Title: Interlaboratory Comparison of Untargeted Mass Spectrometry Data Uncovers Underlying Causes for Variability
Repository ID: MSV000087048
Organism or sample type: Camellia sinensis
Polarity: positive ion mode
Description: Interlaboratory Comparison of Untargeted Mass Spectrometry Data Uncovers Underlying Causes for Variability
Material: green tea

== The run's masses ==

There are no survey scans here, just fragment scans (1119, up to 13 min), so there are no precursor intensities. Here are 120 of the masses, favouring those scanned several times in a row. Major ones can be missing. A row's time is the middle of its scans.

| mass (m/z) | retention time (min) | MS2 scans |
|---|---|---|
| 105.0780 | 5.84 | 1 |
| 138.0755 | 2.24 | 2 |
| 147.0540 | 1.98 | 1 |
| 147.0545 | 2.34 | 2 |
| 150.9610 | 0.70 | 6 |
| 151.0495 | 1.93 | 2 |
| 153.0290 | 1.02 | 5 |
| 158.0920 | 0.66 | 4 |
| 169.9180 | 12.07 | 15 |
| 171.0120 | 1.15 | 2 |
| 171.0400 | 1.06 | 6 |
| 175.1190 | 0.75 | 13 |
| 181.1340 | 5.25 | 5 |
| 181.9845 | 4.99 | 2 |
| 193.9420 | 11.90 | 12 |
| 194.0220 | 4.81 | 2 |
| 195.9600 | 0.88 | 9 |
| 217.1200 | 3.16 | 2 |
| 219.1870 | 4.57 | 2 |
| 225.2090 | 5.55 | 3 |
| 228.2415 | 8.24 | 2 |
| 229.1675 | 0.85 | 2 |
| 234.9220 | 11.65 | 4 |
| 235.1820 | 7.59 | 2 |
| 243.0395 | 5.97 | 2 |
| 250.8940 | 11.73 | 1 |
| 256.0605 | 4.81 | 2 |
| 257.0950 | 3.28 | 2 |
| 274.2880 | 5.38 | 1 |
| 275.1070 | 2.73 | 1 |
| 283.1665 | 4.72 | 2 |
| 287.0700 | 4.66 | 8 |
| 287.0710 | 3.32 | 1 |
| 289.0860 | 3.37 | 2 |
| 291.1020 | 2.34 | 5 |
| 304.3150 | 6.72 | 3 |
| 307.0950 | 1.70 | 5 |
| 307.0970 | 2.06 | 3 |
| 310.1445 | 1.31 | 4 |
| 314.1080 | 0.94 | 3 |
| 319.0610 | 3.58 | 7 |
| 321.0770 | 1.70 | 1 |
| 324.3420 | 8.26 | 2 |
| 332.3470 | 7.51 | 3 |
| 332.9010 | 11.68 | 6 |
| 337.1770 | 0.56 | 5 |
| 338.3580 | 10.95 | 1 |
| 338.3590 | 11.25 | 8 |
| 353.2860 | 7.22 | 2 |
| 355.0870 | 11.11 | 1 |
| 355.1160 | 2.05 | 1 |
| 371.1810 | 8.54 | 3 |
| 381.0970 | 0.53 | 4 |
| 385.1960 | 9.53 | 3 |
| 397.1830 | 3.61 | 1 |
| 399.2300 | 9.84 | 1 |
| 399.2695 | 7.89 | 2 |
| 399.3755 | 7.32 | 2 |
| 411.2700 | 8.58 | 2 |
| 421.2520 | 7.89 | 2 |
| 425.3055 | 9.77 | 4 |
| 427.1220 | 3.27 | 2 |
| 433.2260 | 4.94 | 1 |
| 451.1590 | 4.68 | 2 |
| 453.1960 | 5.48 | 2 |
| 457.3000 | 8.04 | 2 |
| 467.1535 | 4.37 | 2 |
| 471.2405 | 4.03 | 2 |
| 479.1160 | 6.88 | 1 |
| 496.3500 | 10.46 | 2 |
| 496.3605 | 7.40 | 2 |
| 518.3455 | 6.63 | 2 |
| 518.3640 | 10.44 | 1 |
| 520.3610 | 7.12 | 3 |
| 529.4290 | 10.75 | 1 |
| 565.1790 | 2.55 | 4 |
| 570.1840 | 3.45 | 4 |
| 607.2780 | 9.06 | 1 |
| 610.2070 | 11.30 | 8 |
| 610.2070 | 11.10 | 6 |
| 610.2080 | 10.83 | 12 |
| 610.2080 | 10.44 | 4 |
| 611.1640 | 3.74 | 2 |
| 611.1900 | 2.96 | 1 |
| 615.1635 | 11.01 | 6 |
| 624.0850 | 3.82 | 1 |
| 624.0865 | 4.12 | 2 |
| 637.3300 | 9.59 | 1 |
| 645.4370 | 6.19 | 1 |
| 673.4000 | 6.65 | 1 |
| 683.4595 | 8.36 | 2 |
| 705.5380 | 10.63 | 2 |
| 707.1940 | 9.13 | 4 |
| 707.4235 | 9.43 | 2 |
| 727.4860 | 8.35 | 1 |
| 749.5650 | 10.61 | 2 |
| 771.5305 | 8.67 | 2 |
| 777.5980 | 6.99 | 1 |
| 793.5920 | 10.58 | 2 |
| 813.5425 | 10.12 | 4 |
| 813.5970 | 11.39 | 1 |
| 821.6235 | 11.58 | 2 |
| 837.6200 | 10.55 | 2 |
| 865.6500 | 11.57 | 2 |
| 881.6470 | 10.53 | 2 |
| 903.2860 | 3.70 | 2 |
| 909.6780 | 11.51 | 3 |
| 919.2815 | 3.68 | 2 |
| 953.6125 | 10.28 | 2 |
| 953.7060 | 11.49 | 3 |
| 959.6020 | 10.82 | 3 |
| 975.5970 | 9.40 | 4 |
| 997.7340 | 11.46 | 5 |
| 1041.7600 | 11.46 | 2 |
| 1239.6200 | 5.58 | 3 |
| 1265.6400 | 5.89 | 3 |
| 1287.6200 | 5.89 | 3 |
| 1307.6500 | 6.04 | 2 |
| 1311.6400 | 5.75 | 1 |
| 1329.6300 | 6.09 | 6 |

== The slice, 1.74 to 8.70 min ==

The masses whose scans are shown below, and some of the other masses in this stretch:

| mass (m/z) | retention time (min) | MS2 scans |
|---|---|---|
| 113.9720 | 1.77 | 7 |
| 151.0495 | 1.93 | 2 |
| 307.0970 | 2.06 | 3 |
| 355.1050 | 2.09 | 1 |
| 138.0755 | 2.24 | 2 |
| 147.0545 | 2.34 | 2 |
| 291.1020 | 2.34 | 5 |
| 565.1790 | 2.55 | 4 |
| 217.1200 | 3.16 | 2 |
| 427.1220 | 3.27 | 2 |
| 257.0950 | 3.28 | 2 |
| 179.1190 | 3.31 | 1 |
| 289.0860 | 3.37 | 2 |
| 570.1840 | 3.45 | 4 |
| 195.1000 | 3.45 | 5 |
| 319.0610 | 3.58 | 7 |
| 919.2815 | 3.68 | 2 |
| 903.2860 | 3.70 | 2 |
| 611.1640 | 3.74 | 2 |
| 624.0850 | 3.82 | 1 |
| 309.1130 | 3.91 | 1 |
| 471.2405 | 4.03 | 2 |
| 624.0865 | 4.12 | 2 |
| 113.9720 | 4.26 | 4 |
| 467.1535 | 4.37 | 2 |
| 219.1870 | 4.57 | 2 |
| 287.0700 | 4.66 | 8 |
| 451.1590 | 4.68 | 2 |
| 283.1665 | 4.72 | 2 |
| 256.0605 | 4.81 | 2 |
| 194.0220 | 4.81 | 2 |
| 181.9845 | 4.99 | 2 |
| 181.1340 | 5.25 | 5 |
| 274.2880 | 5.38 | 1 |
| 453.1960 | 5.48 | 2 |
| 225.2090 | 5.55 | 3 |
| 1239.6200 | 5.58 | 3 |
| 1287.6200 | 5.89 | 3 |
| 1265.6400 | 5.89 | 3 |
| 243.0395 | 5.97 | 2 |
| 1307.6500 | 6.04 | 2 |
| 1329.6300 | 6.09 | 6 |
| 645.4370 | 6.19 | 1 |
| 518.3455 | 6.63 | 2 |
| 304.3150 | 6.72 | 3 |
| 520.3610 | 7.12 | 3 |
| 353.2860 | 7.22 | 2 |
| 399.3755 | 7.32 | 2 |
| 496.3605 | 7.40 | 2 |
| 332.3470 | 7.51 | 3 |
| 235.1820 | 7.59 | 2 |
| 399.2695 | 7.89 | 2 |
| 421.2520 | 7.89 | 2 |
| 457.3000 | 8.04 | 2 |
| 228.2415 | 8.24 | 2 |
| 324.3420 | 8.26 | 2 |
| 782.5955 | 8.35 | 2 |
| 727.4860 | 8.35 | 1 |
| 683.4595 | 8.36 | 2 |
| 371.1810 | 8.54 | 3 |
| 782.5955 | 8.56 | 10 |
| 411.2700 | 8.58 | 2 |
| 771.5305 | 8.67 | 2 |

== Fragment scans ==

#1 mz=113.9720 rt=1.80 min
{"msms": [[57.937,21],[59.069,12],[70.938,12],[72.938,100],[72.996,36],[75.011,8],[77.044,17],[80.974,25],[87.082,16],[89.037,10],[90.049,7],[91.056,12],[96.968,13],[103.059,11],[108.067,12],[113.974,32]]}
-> Likely inorganic or metal-containing ion. This scan alone may not settle the call. (p = 0.78)

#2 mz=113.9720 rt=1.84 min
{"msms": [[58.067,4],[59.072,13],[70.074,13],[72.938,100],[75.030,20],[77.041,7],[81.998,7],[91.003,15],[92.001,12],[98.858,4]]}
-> Likely inorganic or metal-containing ion. This scan alone may not settle the call. (p = 0.78)

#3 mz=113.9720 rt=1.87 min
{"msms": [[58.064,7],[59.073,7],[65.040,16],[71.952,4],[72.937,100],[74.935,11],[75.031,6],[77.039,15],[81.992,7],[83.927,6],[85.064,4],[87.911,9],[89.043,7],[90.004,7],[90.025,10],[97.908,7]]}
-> Likely inorganic or metal-containing ion. This scan alone may not settle the call. (p = 0.78)

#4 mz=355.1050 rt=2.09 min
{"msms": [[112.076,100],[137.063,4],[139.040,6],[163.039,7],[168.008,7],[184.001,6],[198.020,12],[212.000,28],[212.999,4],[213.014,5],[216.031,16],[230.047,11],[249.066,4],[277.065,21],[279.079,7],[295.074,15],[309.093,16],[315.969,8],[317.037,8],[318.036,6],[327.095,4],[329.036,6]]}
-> Best ion formula, uncertain: C16H19O9+. This scan alone may not settle the call. Some main peaks are unassigned, so the spectrum may be mixed.

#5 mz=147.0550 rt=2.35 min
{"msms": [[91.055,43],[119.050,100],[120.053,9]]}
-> The ion is C8H7N2O+.

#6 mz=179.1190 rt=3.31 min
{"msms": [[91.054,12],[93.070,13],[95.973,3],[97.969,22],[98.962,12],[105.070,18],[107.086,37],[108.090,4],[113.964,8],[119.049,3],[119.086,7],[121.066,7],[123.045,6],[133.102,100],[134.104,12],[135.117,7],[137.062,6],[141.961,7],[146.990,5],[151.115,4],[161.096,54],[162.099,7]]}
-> The ion is C10H15N2O+.

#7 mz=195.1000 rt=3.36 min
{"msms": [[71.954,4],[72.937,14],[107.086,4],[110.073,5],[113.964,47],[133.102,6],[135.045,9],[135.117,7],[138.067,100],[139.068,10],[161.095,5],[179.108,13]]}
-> Best ion formula, uncertain: C11H15O3+. This scan alone may not settle the call. (p = 0.83).
Assigned peaks: 133.102 C10H13+; 135.045 C8H7O2+

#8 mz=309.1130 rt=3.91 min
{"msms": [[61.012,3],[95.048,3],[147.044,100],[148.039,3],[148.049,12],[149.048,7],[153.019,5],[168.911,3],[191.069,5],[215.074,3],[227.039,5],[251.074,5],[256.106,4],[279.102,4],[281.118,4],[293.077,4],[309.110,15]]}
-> Best ion formula, uncertain: C19H17O4+. This scan alone may not settle the call. (p = 0.88).
Assigned peaks: 147.044 C9H7O2+; 153.019 C7H5O4+; 191.069 C11H11O3+; 281.118 C18H17O3+; 309.110 C19H17O4+ (precursor)
Candidates for C19H16O4 [M+H]+, with the chance of each: Bisdemethoxycurcumin, O=C(C=Cc1ccc(O)cc1)CC(=O)C=Cc1ccc(O)cc1 (27%); 5-hydroxy-1,7-bis(2-hydroxyphenyl)hepta-1,4,6-trien-3-one, O=C(C=Cc1ccccc1O)C=C(O)C=Cc1ccccc1O (4%); none of these (69%)

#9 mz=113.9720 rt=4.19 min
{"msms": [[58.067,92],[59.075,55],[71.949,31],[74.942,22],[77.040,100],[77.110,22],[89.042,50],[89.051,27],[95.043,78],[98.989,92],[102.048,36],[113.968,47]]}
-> Likely inorganic or metal-containing ion. This scan alone may not settle the call. (p = 0.78)

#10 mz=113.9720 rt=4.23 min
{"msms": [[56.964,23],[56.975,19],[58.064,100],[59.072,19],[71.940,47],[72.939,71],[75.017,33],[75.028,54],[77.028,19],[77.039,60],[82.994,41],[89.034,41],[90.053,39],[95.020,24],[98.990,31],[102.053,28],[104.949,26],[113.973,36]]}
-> Likely inorganic or metal-containing ion. This scan alone may not settle the call. (p = 0.78)

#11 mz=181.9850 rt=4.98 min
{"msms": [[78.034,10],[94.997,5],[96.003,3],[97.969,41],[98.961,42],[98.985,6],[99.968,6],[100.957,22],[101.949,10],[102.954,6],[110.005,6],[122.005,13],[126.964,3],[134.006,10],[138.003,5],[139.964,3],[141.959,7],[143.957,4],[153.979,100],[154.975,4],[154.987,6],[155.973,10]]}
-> Likely inorganic or metal-containing ion. (p = 0.80)

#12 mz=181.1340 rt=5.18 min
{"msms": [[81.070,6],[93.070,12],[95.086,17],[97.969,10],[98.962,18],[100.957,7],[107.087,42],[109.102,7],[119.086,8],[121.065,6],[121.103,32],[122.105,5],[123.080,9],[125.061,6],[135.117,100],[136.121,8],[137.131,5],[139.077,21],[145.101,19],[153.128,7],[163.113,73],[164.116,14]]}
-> Best ion formula, uncertain: C10H17N2O+. This ion alone may not settle the call.

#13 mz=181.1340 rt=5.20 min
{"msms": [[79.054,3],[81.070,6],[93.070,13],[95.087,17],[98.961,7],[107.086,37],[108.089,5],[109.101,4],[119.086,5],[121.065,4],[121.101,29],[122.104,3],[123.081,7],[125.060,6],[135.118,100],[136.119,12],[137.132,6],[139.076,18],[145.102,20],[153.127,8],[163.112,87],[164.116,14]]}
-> Best ion formula, uncertain: C10H17N2O+. This ion alone may not settle the call.

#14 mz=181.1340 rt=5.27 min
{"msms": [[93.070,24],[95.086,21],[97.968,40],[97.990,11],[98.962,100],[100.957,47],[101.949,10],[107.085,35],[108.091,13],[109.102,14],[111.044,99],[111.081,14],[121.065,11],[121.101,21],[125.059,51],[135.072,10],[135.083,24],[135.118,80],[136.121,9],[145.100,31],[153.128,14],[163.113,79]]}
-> Best ion formula, uncertain: C10H17N2O+. This ion alone may not settle the call. Some main peaks are unassigned, so the spectrum may be mixed.

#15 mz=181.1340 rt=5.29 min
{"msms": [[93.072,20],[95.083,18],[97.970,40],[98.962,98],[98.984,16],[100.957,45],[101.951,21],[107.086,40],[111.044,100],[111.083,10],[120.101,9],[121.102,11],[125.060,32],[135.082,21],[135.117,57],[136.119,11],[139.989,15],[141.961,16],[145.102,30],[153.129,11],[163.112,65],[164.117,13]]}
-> Best ion formula, uncertain: C10H17N2O+. This ion alone may not settle the call. Some main peaks are unassigned, so the spectrum may be mixed.

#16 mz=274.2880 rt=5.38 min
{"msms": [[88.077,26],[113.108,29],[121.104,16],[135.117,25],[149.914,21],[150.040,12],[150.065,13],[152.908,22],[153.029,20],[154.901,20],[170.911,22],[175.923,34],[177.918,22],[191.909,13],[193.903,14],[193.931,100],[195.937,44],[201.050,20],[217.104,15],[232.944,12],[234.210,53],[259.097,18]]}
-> Likely inorganic or metal-containing ion. This scan alone may not settle the call. (p = 0.70)

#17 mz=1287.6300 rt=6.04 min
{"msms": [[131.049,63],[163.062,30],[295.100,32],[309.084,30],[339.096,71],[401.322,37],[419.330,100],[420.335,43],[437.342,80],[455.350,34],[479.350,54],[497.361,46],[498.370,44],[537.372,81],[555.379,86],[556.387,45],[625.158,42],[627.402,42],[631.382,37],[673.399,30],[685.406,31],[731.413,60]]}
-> Best ion formula, uncertain: C63H99O27+. This scan alone may not settle the call.

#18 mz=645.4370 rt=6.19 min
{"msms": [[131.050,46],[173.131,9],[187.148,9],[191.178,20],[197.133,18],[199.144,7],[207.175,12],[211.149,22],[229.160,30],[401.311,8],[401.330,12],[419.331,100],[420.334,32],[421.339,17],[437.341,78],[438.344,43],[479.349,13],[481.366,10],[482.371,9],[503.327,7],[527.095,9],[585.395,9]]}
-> Best ion formula, uncertain: C38H61O8+. (p = 0.81).
Assigned peaks: 131.050 C9H7O+; 187.148 C14H19+; 191.178 C14H23+; 197.133 C15H17+; 207.175 C14H23O+; 211.149 C16H19+; 229.160 C16H21O+; 401.330 C23H45O5+; 419.331 C30H43O+; 437.341 C30H45O2+; 479.349 C32H47O3+; 481.366 C32H49O3+

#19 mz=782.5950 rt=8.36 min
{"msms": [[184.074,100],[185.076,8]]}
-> Best ion formula, uncertain: C43H86NNaO7P+. This ion alone may not settle the call. (p = 0.76)

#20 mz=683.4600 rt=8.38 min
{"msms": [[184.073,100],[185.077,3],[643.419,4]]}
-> A weak lead: PS 27:0, C33H64NO10P, [M+NH4]+. (p = 0.59).
Assigned peaks: 184.073 C5H15NO4P+

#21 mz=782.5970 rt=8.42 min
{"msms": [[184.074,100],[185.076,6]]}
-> Best ion formula, uncertain: C43H86NNaO7P+. This ion alone may not settle the call. (p = 0.75)

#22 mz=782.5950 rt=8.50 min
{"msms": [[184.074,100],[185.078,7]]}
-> Best ion formula, uncertain: C43H86NNaO7P+. (p = 0.88) Likely class: Glycerophospholipids. This ion alone may not settle the call.

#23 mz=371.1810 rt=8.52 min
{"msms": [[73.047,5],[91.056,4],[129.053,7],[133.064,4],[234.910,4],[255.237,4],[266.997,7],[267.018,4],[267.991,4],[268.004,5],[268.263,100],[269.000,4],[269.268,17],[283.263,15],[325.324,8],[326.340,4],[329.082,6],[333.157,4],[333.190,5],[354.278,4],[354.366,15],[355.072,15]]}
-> Likely siloxane background ion. This scan alone may not settle the call. (p = 0.93)

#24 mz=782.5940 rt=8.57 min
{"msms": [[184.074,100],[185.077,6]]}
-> Best ion formula, uncertain: C45H83NO7P+. What was isolated is the M+2 isotope of that ion. (p = 0.55)

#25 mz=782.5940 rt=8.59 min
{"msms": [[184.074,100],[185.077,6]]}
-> Best ion formula, uncertain: C45H83NO7P+. What was isolated is the M+2 isotope of that ion. (p = 0.53)

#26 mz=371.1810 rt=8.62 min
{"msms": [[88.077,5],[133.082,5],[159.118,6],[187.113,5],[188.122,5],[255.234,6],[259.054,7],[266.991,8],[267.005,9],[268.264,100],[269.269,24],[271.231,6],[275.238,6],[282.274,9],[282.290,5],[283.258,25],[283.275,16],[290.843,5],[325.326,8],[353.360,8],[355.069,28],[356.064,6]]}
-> Likely siloxane background ion. This scan alone may not settle the call. (p = 0.93)

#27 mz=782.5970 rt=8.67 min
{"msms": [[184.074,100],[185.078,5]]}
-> Best ion formula, uncertain: C45H85NO7P+. (p = 0.85)

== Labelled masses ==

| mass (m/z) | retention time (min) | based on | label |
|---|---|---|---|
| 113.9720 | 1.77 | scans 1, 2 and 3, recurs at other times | probably an inorganic or metal-containing ion (perhaps background, or a peak's tail) |
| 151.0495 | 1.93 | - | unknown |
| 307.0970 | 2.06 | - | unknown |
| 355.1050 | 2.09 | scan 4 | tentatively C16H19O9+ (the spectrum may be mixed) |
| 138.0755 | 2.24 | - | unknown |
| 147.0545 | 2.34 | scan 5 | probably C8H7N2O+ |
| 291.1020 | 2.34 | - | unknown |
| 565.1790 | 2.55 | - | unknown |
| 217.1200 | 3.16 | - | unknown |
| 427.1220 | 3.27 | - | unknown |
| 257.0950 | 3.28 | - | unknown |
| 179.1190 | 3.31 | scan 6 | probably C10H15N2O+ |
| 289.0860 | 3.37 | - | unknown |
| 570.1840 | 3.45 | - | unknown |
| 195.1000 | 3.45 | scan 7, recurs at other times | tentatively C11H15O3+ (perhaps background, or a peak's tail) |
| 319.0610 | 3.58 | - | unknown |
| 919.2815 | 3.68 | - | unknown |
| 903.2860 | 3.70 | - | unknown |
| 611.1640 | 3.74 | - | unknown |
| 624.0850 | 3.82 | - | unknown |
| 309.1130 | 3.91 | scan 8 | tentatively C19H17O4+ |
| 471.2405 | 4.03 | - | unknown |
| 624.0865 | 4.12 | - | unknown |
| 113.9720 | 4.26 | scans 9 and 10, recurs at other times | probably an inorganic or metal-containing ion (perhaps background, or a peak's tail) |
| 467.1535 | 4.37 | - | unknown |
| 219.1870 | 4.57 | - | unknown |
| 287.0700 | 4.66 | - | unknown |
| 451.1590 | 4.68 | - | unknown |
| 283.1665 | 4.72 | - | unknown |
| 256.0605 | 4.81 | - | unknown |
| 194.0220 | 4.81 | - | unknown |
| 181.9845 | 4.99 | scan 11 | probably an inorganic or metal-containing ion |
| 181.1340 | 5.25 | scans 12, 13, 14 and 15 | tentatively C10H17N2O+ |
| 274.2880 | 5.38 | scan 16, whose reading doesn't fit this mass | unknown |
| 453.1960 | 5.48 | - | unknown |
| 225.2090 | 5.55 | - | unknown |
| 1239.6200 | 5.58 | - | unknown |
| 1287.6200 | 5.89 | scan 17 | tentatively C63H99O27+ |
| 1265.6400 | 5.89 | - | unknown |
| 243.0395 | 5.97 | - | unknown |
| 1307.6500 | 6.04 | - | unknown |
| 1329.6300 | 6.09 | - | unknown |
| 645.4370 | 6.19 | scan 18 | tentatively C38H61O8+ |
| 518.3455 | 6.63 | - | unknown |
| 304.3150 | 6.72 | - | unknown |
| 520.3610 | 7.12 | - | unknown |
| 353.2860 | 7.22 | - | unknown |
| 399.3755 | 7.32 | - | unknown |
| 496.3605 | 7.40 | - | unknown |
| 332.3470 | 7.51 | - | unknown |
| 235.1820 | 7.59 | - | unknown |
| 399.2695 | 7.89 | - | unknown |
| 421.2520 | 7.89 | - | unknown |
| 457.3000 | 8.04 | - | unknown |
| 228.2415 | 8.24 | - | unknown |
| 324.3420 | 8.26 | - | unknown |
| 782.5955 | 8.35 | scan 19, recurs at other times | tentatively C43H86NNaO7P+ (perhaps background, or a peak's tail) |
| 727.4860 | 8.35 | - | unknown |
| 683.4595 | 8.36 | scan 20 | tentatively PS 27:0, C33H64NO10P [M+NH4]+ |
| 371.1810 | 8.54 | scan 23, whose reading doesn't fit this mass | unknown |
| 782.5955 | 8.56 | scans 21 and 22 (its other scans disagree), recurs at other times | tentatively C43H86NNaO7P+ (perhaps background, or a peak's tail) |
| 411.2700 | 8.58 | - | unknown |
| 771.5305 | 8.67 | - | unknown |